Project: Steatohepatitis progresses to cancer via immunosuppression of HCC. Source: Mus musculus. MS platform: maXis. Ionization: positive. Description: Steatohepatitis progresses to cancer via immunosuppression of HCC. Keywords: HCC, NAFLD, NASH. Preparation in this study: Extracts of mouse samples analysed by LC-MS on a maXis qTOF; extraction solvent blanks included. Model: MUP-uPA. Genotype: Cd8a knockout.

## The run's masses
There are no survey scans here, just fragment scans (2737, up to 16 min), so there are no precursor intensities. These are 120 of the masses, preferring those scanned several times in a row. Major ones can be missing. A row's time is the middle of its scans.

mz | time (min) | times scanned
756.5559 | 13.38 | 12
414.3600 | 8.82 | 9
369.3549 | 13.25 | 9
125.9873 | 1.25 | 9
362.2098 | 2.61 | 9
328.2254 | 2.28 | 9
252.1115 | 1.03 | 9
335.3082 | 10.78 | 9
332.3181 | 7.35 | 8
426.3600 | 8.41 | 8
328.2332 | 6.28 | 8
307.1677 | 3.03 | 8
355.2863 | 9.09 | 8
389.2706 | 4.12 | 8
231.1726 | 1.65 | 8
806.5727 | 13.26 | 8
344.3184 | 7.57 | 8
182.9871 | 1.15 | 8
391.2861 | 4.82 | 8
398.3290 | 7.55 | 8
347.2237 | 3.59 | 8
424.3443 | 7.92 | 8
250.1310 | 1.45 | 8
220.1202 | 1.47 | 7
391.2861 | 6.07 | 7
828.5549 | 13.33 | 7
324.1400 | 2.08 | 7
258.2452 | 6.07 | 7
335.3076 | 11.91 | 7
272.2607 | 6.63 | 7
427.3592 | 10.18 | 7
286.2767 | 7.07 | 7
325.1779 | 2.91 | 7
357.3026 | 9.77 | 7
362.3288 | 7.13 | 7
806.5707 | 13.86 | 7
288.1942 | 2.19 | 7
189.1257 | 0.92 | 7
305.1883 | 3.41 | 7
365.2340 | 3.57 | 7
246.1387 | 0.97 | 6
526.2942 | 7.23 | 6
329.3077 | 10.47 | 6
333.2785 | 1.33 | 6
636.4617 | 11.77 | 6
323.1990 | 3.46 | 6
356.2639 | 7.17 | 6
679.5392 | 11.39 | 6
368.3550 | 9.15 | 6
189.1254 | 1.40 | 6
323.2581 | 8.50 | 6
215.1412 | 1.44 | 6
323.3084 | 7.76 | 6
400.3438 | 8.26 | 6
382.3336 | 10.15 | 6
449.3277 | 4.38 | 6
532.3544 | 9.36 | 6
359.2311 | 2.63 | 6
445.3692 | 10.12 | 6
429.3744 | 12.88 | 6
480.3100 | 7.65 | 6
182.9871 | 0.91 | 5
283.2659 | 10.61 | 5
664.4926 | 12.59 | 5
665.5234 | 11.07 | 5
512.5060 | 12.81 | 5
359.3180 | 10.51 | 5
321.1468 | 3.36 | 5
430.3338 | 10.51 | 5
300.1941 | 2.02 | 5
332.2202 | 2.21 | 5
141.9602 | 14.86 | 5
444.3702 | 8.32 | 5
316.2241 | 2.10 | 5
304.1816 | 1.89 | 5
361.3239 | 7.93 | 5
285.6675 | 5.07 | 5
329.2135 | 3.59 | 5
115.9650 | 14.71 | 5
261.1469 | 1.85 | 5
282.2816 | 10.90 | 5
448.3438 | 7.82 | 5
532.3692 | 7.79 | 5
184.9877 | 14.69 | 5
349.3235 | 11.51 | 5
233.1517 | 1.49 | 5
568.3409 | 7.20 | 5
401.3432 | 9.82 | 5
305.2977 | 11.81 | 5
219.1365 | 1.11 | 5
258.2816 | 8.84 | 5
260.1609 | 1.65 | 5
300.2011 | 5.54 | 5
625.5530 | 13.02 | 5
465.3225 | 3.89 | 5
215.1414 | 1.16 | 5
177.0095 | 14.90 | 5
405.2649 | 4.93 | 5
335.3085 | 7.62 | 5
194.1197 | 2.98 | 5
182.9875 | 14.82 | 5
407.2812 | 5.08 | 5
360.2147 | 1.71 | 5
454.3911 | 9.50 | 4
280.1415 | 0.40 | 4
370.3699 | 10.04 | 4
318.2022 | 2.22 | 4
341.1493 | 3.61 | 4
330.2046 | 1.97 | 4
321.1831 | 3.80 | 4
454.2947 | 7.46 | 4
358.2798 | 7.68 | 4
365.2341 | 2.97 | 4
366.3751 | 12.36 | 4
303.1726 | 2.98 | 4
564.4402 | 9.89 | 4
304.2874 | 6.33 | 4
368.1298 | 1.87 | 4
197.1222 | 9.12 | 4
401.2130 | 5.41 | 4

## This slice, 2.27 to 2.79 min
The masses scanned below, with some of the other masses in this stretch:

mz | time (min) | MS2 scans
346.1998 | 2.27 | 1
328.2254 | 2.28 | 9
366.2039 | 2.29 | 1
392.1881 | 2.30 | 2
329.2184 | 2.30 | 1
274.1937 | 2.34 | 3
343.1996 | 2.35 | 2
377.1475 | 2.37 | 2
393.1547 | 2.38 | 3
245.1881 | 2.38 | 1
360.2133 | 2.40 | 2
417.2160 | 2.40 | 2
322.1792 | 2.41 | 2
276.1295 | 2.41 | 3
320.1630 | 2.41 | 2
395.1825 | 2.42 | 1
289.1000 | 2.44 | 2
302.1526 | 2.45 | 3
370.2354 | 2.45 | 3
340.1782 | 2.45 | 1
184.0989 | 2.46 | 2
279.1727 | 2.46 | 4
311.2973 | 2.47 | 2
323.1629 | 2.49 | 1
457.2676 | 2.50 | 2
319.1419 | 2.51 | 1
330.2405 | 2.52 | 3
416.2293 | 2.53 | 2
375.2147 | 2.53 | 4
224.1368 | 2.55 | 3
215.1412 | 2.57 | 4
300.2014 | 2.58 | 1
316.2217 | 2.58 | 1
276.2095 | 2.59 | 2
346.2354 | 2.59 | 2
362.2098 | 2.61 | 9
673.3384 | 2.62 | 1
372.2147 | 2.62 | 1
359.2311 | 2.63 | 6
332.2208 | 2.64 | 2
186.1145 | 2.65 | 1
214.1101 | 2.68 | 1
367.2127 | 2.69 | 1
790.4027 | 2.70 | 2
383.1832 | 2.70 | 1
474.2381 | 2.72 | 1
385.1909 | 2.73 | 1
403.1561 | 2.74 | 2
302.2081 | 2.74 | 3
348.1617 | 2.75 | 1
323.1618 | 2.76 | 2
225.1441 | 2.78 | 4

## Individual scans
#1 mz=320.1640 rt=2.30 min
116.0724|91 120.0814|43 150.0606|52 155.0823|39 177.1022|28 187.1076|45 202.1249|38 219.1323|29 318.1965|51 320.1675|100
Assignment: By mass alone: 116.0724 C5H10NO2+. Formula: undetermined. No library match.

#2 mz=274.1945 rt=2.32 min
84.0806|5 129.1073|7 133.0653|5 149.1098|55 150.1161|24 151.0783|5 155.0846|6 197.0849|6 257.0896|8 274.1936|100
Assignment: By mass alone: 84.0806 C5H10N+. Tentative formulas, best first: C16H24N3O+, score 0.29. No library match.

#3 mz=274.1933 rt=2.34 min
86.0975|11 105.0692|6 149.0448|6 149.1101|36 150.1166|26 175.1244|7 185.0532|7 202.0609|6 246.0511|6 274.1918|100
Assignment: Ion formula probably C12H25N4O3+. The selected precursor is its M+1 isotope peak.

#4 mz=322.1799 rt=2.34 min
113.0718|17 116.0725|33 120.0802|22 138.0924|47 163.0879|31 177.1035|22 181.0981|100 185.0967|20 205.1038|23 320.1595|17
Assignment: Ion formula probably C16H24N3O4+. This scan alone may not settle the call.
Peak formulas, by exact mass:
113.0718 C5H9N2O+
116.0725 C5H10NO2+
120.0802 C8H10N+
138.0924 C8H12NO+ loss of C8H12N2O3
163.0879 C9H11N2O+ loss of C7H13NO3
177.1035 C10H13N2O+ loss of C6H11NO3
181.0981 C9H13N2O2+ loss of C7H11NO2
185.0967 C13H13O+ loss of C3H11N3O3

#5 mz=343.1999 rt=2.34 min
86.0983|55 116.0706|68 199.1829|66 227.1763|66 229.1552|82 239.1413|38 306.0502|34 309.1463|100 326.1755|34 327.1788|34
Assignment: Mass differences fit NH3 to 326.1755. By mass alone: 116.0706 C5H10NO2+, 86.0983 C5H12N+. Tentative formulas, best first: C15H27N4O5+, score 0.38. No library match.

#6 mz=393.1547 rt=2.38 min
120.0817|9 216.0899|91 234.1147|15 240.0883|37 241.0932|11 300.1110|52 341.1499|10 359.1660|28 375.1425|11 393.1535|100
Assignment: [M+H]+ of C16H20N6O6; best candidate, uncertain: COC(=O)NC(C(=O)OC)C(O)Cc1c(C)nc2n(C)c3nc[nH]c3c(=O)n12. This scan alone may not settle the call.
Peak formulas, by exact mass:
120.0817 C8H10N+
234.1147 C13H16NO3+ loss of C3H5N5O3
300.1110 C14H14N5O3+ loss of C2H7NO3
375.1425 C16H19N6O5+ loss of H2O
393.1535 C16H21N6O6+ (precursor)
Candidates for C16H20N6O6 [M+H]+, with the chance of each:
COC(=O)NC(C(=O)OC)C(O)Cc1c(C)nc2n(C)c3nc[nH]c3c(=O)n12, p=0.61
other, p=0.39

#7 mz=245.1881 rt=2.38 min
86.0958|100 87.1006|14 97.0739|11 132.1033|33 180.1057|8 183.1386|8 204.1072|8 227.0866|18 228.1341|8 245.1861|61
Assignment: Likely formula C12H24N2O3 ([M+H]+, ion C12H25N2O3+). Likely class: Carboxylic acids and derivatives.
Peak formulas, by exact mass:
86.0958 C5H12N+ loss of C7H13NO3
132.1033 C6H14NO2+ loss of C6H11NO
183.1386 C11H19O2+ loss of CH6N2O
245.1861 C12H25N2O3+ (precursor)
Candidates for C12H24N2O3 [M+H]+, with the chance of each:
Leucylleucine, CC(C)CC(N)C(=O)NC(CC(C)C)C(=O)O, p=0.07
H-Leu-Ile-OH, CCC(C)C(NC(=O)C(N)CC(C)C)C(=O)O, p=0.04
4-methyl-2-(pentylcarbamoylamino)pentanoic acid, CCCCCNC(=O)NC(CC(C)C)C(=O)O, p=0.04
other, p=0.85

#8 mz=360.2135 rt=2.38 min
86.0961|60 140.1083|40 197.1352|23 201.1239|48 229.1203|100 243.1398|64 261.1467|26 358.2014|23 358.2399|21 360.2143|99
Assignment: Likely formula C16H29N3O6 ([M+H]+, ion C16H30N3O6+). This scan alone may not settle the call.
Peak formulas, by exact mass:
86.0961 C5H12N+
140.1083 C8H14NO+
197.1352 C15H17+
201.1239 C9H17N2O3+ loss of C7H13NO3
229.1203 C10H17N2O4+ loss of C6H13NO2
261.1467 C11H21N2O5+ loss of C5H9NO
360.2143 C16H30N3O6+ (precursor)

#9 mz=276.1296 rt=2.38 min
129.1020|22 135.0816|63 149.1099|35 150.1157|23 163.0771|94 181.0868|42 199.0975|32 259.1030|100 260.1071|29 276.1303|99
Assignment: Ion formula probably C12H22NO4S+. This scan alone may not settle the call.
Peak formulas, by exact mass:
135.0816 C9H11O+
163.0771 C10H11O2+
181.0868 C10H13O3+
199.0975 C10H15O4+ loss of C2H7NS
259.1030 C12H19O4S+ loss of NH3
276.1303 C12H22NO4S+ (precursor)

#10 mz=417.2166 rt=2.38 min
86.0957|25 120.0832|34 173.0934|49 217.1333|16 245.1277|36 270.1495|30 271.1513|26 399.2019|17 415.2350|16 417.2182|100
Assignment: Ion formula probably C21H29N4O5+. This scan alone may not settle the call.
Peak formulas, by exact mass:
86.0957 C5H12N+
120.0832 C8H10N+
173.0934 C7H13N2O3+
399.2019 C21H27N4O4+ loss of H2O
417.2182 C21H29N4O5+ (precursor)
Candidates for C21H28N4O5 [M+H]+, with the chance of each:
NC(Cc1ccccc1)C(=O)N1CCCC1C(=O)NCC(=O)N1CCCC1C(=O)O, p=0.24
other, p=0.76

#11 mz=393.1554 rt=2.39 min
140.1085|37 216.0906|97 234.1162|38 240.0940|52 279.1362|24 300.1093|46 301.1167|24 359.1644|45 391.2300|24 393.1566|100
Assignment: [M+H]+ of C16H20N6O6; best candidate, uncertain: COC(=O)NC(C(=O)OC)C(O)Cc1c(C)nc2n(C)c3nc[nH]c3c(=O)n12. This scan alone may not settle the call.
Peak formulas, by exact mass:
140.1085 C8H14NO+
234.1162 C13H16NO3+ loss of C3H5N5O3
240.0940 C5H14N5O6+ loss of C11H7N
300.1093 C14H14N5O3+ loss of C2H7NO3
301.1167 C11H17N4O6+ loss of C5H4N2
393.1566 C16H21N6O6+ (precursor)
Candidates for C16H20N6O6 [M+H]+, with the chance of each:
COC(=O)NC(C(=O)OC)C(O)Cc1c(C)nc2n(C)c3nc[nH]c3c(=O)n12, p=0.59
other, p=0.41

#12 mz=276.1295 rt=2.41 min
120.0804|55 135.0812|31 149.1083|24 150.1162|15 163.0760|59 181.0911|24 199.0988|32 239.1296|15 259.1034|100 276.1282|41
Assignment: Ion formula probably C12H22NO4S+. This scan alone may not settle the call.
Peak formulas, by exact mass:
135.0812 C9H11O+
163.0760 C10H11O2+
181.0911 C7H17O3S+ loss of C5H5NO
199.0988 C10H15O4+ loss of C2H7NS
259.1034 C12H19O4S+ loss of NH3
276.1282 C12H22NO4S+ (precursor)

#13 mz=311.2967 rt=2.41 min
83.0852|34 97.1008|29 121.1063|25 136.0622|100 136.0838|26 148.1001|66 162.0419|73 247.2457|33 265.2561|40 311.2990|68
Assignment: Mass differences fit C2H6O to 265.2561. By mass alone: 97.1008 C7H13+, 83.0852 C6H11+. Formula: undetermined. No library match.

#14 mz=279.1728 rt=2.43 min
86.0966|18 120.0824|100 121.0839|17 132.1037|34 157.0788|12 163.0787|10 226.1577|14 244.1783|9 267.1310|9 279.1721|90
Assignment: Likely formula C15H22N2O3 ([M+H]+, ion C15H23N2O3+).
Peak formulas, by exact mass:
86.0966 C5H12N+ loss of C10H11NO3
120.0824 C8H10N+ loss of C7H13NO3
132.1037 C6H14NO2+ loss of C9H9NO
279.1721 C15H23N2O3+ (precursor)

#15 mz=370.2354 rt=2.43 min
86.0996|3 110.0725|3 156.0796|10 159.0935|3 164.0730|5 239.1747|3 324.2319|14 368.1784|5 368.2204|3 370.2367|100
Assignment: Ion formula probably C18H32N3O5+. This scan alone may not settle the call.
Peak formulas, by exact mass:
110.0725 C5H8N3+
159.0935 C10H11N2+
164.0730 C9H10NO2+
239.1747 C13H23N2O2+ loss of C5H9NO3
324.2319 C17H30N3O3+ loss of CH2O2
370.2367 C18H32N3O5+ (precursor)

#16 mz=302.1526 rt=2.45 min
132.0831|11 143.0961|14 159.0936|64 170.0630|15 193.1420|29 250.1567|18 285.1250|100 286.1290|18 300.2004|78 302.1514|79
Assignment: Tentatively trp-pro, NC(Cc1c[nH]c2ccccc12)C(=O)N1CCCC1C(=O)O or a related isomer (C16H19N3O3, [M+H]+).
Peak formulas, by exact mass:
132.0831 C9H10N+ loss of C7H10N2O3
159.0936 C10H11N2+ loss of C6H9NO3
170.0630 C11H8NO+ loss of C5H12N2O2
285.1250 C16H17N2O3+ loss of NH3
302.1514 C16H20N3O3+ (precursor)

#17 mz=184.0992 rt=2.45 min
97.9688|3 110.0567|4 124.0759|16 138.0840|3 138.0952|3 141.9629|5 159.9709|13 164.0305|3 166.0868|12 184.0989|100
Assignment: Ion formula probably C9H14NO3+.

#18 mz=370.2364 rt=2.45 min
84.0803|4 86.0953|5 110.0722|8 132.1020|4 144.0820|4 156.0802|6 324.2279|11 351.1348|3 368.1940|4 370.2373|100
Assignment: Ion formula probably C18H32N3O5+. This scan alone may not settle the call.
Peak formulas, by exact mass:
84.0803 C5H10N+
86.0953 C5H12N+
110.0722 C5H8N3+
132.1020 C6H14NO2+
144.0820 C10H10N+
156.0802 C11H10N+
324.2279 C17H30N3O3+ loss of CH2O2
370.2373 C18H32N3O5+ (precursor)

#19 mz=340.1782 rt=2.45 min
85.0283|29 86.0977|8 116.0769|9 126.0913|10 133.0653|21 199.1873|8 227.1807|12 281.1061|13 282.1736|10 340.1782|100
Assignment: Mass differences fit C3H9N to 281.1061. By mass alone: 86.0977 C5H12N+. Formula: undetermined. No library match.

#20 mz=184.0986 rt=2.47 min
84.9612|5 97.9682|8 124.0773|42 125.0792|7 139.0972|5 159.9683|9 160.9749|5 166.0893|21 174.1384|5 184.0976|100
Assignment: Ion formula probably C9H14NO3+. This ion alone may not settle the call.
Peak formulas, by exact mass:
166.0893 C9H12NO2+ loss of H2O
184.0976 C9H14NO3+ (precursor)

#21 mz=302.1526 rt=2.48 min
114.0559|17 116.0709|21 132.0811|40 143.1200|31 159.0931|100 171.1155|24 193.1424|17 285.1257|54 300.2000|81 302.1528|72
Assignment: [M+H]+ of C16H19N3O3; probably trp-pro, NC(Cc1c[nH]c2ccccc12)C(=O)N1CCCC1C(=O)O or a near isomer. Likely class: Carboxylic acids and derivatives.
Peak formulas, by exact mass:
114.0559 C5H8NO2+ loss of C11H12N2O
116.0709 C5H10NO2+ loss of C11H10N2O
132.0811 C9H10N+ loss of C7H10N2O3
143.1200 C7H15N2O+ loss of C9H5NO2
159.0931 C10H11N2+ loss of C6H9NO3
171.1155 C8H15N2O2+ loss of C8H5NO
285.1257 C16H17N2O3+ loss of NH3
302.1528 C16H20N3O3+ (precursor)
Candidates for C16H19N3O3 [M+H]+, with the chance of each:
trp-pro, NC(Cc1c[nH]c2ccccc12)C(=O)N1CCCC1C(=O)O, p=0.47
NC(Cc1cc2ccccc2[nH]1)C(=O)N1CCCC1C(=O)O, p=0.04
other, p=0.49

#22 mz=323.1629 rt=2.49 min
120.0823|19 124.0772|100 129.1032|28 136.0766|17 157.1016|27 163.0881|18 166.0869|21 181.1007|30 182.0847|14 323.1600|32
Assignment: Ion formula probably C16H23N2O5+.
Peak formulas, by exact mass:
120.0823 C8H10N+
124.0772 C7H10NO+ loss of C9H13NO4
129.1032 C6H13N2O+ loss of C10H10O4
136.0766 C8H10NO+ loss of C8H13NO4
157.1016 C12H13+ loss of C4H10N2O5
163.0881 C9H11N2O+ loss of C7H12O4
166.0869 C9H12NO2+ loss of C7H11NO3
182.0847 C9H12NO3+ loss of C7H11NO2
323.1600 C16H23N2O5+ (precursor)

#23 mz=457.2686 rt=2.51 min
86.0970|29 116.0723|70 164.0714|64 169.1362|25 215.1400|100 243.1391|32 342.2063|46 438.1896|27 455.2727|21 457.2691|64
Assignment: Likely formula C21H36N4O7 ([M+H]+, ion C21H37N4O7+). This scan alone may not settle the call.
Peak formulas, by exact mass:
86.0970 C5H12N+
116.0723 C5H10NO2+
164.0714 C9H10NO2+
169.1362 C9H17N2O+
215.1400 C10H19N2O3+
243.1391 C16H19O2+
342.2063 C16H28N3O5+ loss of C5H9NO2
457.2691 C21H37N4O7+ (precursor)
Candidates for C21H36N4O7 [M+H]+, with the chance of each:
CC(C)CC(NC(=O)C(N)CCC(=O)O)C(=O)NC(C(=O)N1CCCC1C(=O)O)C(C)C (in silico), p=0.05
CCC(C)C(NC(=O)C(N)CCC(=O)O)C(=O)NC(C(=O)N1CCCC1C(=O)O)C(C)C (in silico), p=0.05
other, p=0.90

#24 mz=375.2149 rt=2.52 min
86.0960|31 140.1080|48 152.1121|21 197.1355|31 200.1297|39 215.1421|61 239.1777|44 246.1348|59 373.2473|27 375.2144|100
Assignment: Ion formula probably C17H31N2O7+. This scan alone may not settle the call.
Peak formulas, by exact mass:
86.0960 C5H12N+
140.1080 C8H14NO+
197.1355 C15H17+
200.1297 C10H18NO3+ loss of C7H13NO4
215.1421 C10H19N2O3+ loss of C7H12O4
239.1777 C13H23N2O2+ loss of C4H8O5
246.1348 C11H20NO5+ loss of C6H11NO2
375.2144 C17H31N2O7+ (precursor)

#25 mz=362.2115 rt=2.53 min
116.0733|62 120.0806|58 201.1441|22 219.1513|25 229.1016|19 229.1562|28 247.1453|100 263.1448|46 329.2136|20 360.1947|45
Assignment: By mass alone: 116.0733 C5H10NO2+. Formula: undetermined. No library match.

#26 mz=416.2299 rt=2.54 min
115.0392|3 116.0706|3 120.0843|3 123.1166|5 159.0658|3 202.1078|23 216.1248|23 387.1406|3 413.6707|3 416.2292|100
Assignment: Likely formula C20H33NO8 ([M+H]+, ion C20H34NO8+). This scan alone may not settle the call.
Peak formulas, by exact mass:
115.0392 C5H7O3+
116.0706 C5H10NO2+
123.1166 C9H15+
159.0658 C7H11O4+
202.1078 C9H16NO4+
216.1248 C10H18NO4+
416.2292 C20H34NO8+ (precursor)
Candidates for C20H33NO8 [M+H]+, with the chance of each:
COC(=O)CCC(=O)OCCN1C(C)(C)CC(OC(=O)CCC(=O)O)CC1(C)C (in silico), p=0.14
other, p=0.86

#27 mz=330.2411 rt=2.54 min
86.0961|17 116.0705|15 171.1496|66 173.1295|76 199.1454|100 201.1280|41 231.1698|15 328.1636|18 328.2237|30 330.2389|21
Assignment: Likely formula C16H31N3O4 ([M+H]+, ion C16H32N3O4+). This scan alone may not settle the call.
Peak formulas, by exact mass:
86.0961 C5H12N+
116.0705 C5H10NO2+
171.1496 C9H19N2O+ loss of C7H13NO3
173.1295 C8H17N2O2+ loss of C8H15NO2
199.1454 C10H19N2O2+ loss of C6H13NO2
201.1280 C14H17O+
231.1698 C11H23N2O3+ loss of C5H9NO
330.2389 C16H32N3O4+ (precursor)
Candidates for C16H31N3O4 [M+H]+, with the chance of each:
Ile-Val-Val, CCC(C)C(N)C(=O)NC(C(=O)NC(C(=O)O)C(C)C)C(C)C, p=0.07
Leu-Val-Val, CC(C)CC(N)C(=O)NC(C(=O)NC(C(=O)O)C(C)C)C(C)C, p=0.05
other, p=0.88

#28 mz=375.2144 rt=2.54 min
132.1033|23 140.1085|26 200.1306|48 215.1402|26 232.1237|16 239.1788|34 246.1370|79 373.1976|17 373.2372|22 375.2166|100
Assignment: Ion formula probably C17H31N2O7+. This scan alone may not settle the call.
Peak formulas, by exact mass:
132.1033 C6H14NO2+
140.1085 C8H14NO+
200.1306 C10H18NO3+ loss of C7H13NO4
215.1402 C10H19N2O3+ loss of C7H12O4
239.1788 C13H23N2O2+ loss of C4H8O5
246.1370 C11H20NO5+ loss of C6H11NO2
375.2166 C17H31N2O7+ (precursor)

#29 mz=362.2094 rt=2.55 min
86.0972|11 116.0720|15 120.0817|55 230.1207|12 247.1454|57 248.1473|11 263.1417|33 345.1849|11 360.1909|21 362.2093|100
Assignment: Tentatively Val-Phe-Pro, CC(C)C(N)C(=O)NC(Cc1ccccc1)C(=O)N1CCCC1C(=O)O or a related isomer (C19H27N3O4, [M+H]+). Likely class: Carboxylic acids and derivatives.
Peak formulas, by exact mass:
86.0972 C5H12N+
116.0720 C5H10NO2+
120.0817 C8H10N+
230.1207 C14H16NO2+ loss of C5H12N2O2
247.1454 C14H19N2O2+ loss of C5H9NO2
263.1417 C14H19N2O3+ loss of C5H9NO
345.1849 C19H25N2O4+ loss of NH3
362.2093 C19H28N3O4+ (precursor)

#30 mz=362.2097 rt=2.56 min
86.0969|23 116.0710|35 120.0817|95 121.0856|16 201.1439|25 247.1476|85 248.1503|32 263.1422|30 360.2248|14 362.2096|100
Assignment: Tentatively Val-Phe-Pro, CC(C)C(N)C(=O)NC(Cc1ccccc1)C(=O)N1CCCC1C(=O)O or a related isomer (C19H27N3O4, [M+H]+). Likely class: Carboxylic acids and derivatives.
Peak formulas, by exact mass:
86.0969 C5H12N+
116.0710 C5H10NO2+
120.0817 C8H10N+
247.1476 C14H19N2O2+ loss of C5H9NO2
263.1422 C14H19N2O3+ loss of C5H9NO
362.2096 C19H28N3O4+ (precursor)

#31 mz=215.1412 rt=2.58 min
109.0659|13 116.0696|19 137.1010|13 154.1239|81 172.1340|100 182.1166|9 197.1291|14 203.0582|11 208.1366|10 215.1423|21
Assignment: Ion formula probably C10H19N2O3+.
Peak formulas, by exact mass:
109.0659 C7H9O+ loss of C3H10N2O2
116.0696 C5H10NO2+ loss of C5H9NO
154.1239 C9H16NO+ loss of CH3NO2
172.1340 C9H18NO2+ loss of HNCO
197.1291 C10H17N2O2+ loss of H2O
215.1423 C10H19N2O3+ (precursor)

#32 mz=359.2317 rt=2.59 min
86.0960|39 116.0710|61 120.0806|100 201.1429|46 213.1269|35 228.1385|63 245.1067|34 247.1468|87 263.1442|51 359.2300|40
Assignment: Likely formula C16H30N4O5 ([M+H]+, ion C16H31N4O5+). This scan alone may not settle the call.
Peak formulas, by exact mass:
86.0960 C5H12N+
116.0710 C5H10NO2+
120.0806 C8H10N+
247.1468 C14H19N2O2+
263.1442 C14H19N2O3+
359.2300 C16H31N4O5+ (precursor)

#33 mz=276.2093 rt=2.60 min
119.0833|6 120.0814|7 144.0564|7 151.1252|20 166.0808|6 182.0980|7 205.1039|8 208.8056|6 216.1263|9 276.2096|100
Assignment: By mass alone: 151.1252 C9H15N2+. Formula: undetermined. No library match.

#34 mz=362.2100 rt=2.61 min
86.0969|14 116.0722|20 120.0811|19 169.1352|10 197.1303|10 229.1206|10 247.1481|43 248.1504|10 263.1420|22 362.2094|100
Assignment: Ion formula probably C19H28N3O4+.
Peak formulas, by exact mass:
86.0969 C5H12N+
116.0722 C5H10NO2+
120.0811 C8H10N+
169.1352 C9H17N2O+ loss of C10H11NO3
197.1303 C10H17N2O2+ loss of C9H11NO2
229.1206 C10H17N2O4+ loss of C9H11N
247.1481 C14H19N2O2+ loss of C5H9NO2
263.1420 C14H19N2O3+ loss of C5H9NO
362.2094 C19H28N3O4+ (precursor)
Candidates for C19H27N3O4 [M+H]+, with the chance of each:
Val-Phe-Pro, CC(C)C(N)C(=O)NC(Cc1ccccc1)C(=O)N1CCCC1C(=O)O, p=0.12
CCCC(N)C(=O)NC(Cc1ccccc1)C(=O)N1CCCC1C(=O)O (in silico), p=0.08
Phe-Val-Pro, CC(C)C(NC(=O)C(N)Cc1ccccc1)C(=O)N1CCCC1C(=O)O, p=0.07
other, p=0.73

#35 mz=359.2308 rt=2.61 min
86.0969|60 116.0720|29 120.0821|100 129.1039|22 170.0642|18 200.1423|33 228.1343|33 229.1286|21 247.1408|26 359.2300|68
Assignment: Likely formula C16H30N4O5 ([M+H]+, ion C16H31N4O5+). This scan alone may not settle the call.
Peak formulas, by exact mass:
86.0969 C5H12N+
116.0720 C5H10NO2+
120.0821 C8H10N+
129.1039 C6H13N2O+
228.1343 C10H18N3O3+ loss of C6H13NO2
229.1286 C9H17N4O3+ loss of C7H14O2
247.1408 C9H19N4O4+ loss of C7H12O
359.2300 C16H31N4O5+ (precursor)

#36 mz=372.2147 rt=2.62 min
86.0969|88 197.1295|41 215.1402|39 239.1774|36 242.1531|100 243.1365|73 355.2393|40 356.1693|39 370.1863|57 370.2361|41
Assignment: By mass alone: 86.0969 C5H12N+. Formula: undetermined. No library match.

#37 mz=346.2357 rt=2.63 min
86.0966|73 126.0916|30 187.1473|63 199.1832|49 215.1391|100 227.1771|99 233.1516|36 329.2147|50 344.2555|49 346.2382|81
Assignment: Likely formula C16H31N3O5 ([M+H]+, ion C16H32N3O5+). Likely class: Polypeptides. This scan alone may not settle the call.
Peak formulas, by exact mass:
86.0966 C5H12N+
126.0916 C7H12NO+
187.1473 C9H19N2O2+ loss of C7H13NO3
199.1832 C11H23N2O+ loss of C5H9NO4
215.1391 C10H19N2O3+ loss of C6H13NO2
227.1771 C12H23N2O2+ loss of C4H9NO3
233.1516 C10H21N2O4+ loss of C6H11NO
346.2382 C16H32N3O5+ (precursor)

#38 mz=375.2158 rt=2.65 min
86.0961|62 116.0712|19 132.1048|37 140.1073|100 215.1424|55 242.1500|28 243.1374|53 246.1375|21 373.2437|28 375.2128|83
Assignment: Ion formula probably C17H31N2O7+. This scan alone may not settle the call.
Peak formulas, by exact mass:
86.0961 C5H12N+
116.0712 C5H10NO2+
132.1048 C6H14NO2+
140.1073 C8H14NO+
246.1375 C11H20NO5+ loss of C6H11NO2
375.2128 C17H31N2O7+ (precursor)

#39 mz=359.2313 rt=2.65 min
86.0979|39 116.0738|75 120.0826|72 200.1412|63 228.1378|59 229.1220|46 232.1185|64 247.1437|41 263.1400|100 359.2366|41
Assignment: Likely formula C16H30N4O5 ([M+H]+, ion C16H31N4O5+). This scan alone may not settle the call.
Peak formulas, by exact mass:
86.0979 C5H12N+
120.0826 C8H10N+
200.1412 C9H18N3O2+ loss of C7H13NO3
232.1185 C10H18NO5+ loss of C6H13N3

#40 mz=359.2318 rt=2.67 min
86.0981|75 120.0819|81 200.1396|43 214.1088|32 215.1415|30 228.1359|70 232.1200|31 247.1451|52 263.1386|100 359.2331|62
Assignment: Likely formula C16H30N4O5 ([M+H]+, ion C16H31N4O5+). This scan alone may not settle the call.
Peak formulas, by exact mass:
86.0981 C5H12N+
120.0819 C8H10N+
200.1396 C9H18N3O2+ loss of C7H13NO3
214.1088 C10H16NO4+ loss of C6H15N3O
215.1415 C10H19N2O3+ loss of C6H12N2O2
228.1359 C10H18N3O3+ loss of C6H13NO2
232.1200 C10H18NO5+ loss of C6H13N3
247.1451 C14H19N2O2+
359.2331 C16H31N4O5+ (precursor)

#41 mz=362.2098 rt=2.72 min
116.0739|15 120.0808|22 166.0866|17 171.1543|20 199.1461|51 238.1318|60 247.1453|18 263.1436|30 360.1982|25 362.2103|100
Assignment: Likely formula C19H27N3O4 ([M+H]+, ion C19H28N3O4+). This scan alone may not settle the call.
Peak formulas, by exact mass:
120.0808 C8H10N+
166.0866 C9H12NO2+ loss of C10H16N2O2
199.1461 C10H19N2O2+ loss of C9H9NO2
247.1453 C14H19N2O2+ loss of C5H9NO2
362.2103 C19H28N3O4+ (precursor)

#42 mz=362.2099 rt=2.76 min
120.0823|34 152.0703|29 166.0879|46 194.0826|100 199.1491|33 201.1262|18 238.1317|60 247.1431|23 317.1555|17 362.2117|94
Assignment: Likely formula C19H27N3O4 ([M+H]+, ion C19H28N3O4+). This scan alone may not settle the call.
Peak formulas, by exact mass:
120.0823 C8H10N+
152.0703 C8H10NO2+
166.0879 C9H12NO2+ loss of C10H16N2O2
194.0826 C10H12NO3+ loss of C9H16N2O
199.1491 C15H19+ loss of C4H9N3O4
201.1262 C9H17N2O3+ loss of C10H11NO
247.1431 C14H19N2O2+ loss of C5H9NO2
317.1555 C17H21N2O4+ loss of C2H7N
362.2117 C19H28N3O4+ (precursor)

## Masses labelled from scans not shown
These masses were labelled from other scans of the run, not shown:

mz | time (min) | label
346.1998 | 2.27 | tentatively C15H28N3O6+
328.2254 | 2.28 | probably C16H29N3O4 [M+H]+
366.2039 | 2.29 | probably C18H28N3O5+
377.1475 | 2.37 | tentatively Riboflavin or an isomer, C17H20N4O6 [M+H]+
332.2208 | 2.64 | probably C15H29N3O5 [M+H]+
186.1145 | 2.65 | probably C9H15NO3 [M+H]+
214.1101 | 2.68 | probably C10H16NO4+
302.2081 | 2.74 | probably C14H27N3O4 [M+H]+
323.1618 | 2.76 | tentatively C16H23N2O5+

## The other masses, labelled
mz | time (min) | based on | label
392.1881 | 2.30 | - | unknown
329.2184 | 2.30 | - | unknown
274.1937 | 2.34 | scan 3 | perhaps an isotope peak of C12H25N4O3+
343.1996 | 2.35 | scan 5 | unknown
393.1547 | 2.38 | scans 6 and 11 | tentatively COC(=O)NC(C(=O)OC)C(O)Cc1c(C)nc2n(C)c3nc[nH]c3c(=O)n12, C16H20N6O6 [M+H]+
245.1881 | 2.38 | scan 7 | probably C12H24N2O3 [M+H]+
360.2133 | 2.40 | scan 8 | probably C16H29N3O6 [M+H]+
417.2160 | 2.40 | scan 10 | tentatively C21H29N4O5+
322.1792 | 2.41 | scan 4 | tentatively C16H24N3O4+
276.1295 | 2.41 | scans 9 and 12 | tentatively C12H22NO4S+
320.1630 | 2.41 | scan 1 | unknown
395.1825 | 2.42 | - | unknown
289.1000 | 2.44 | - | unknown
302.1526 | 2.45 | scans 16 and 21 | likely trp-pro or an isomer, C16H19N3O3 [M+H]+
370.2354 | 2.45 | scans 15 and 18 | tentatively C18H32N3O5+
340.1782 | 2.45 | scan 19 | unknown
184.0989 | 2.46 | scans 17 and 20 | tentatively C9H14NO3+
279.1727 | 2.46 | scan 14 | probably C15H22N2O3 [M+H]+
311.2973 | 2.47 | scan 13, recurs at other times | unknown (perhaps background, or a peak's tail)
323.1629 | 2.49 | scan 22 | tentatively C16H23N2O5+
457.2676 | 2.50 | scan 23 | probably C21H36N4O7 [M+H]+
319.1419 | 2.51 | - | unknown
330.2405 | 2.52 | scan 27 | probably C16H31N3O4 [M+H]+
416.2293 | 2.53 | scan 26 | probably C20H33NO8 [M+H]+
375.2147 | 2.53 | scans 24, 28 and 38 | tentatively C17H31N2O7+
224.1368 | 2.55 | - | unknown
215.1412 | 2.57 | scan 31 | tentatively C10H19N2O3+
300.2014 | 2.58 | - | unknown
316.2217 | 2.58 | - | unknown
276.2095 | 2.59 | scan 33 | unknown
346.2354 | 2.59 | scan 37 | probably C16H31N3O5 [M+H]+
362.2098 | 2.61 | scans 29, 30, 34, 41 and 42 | tentatively Val-Phe-Pro or an isomer, C19H27N3O4 [M+H]+
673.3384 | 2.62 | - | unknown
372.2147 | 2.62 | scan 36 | unknown
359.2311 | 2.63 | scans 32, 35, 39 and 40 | probably C16H30N4O5 [M+H]+
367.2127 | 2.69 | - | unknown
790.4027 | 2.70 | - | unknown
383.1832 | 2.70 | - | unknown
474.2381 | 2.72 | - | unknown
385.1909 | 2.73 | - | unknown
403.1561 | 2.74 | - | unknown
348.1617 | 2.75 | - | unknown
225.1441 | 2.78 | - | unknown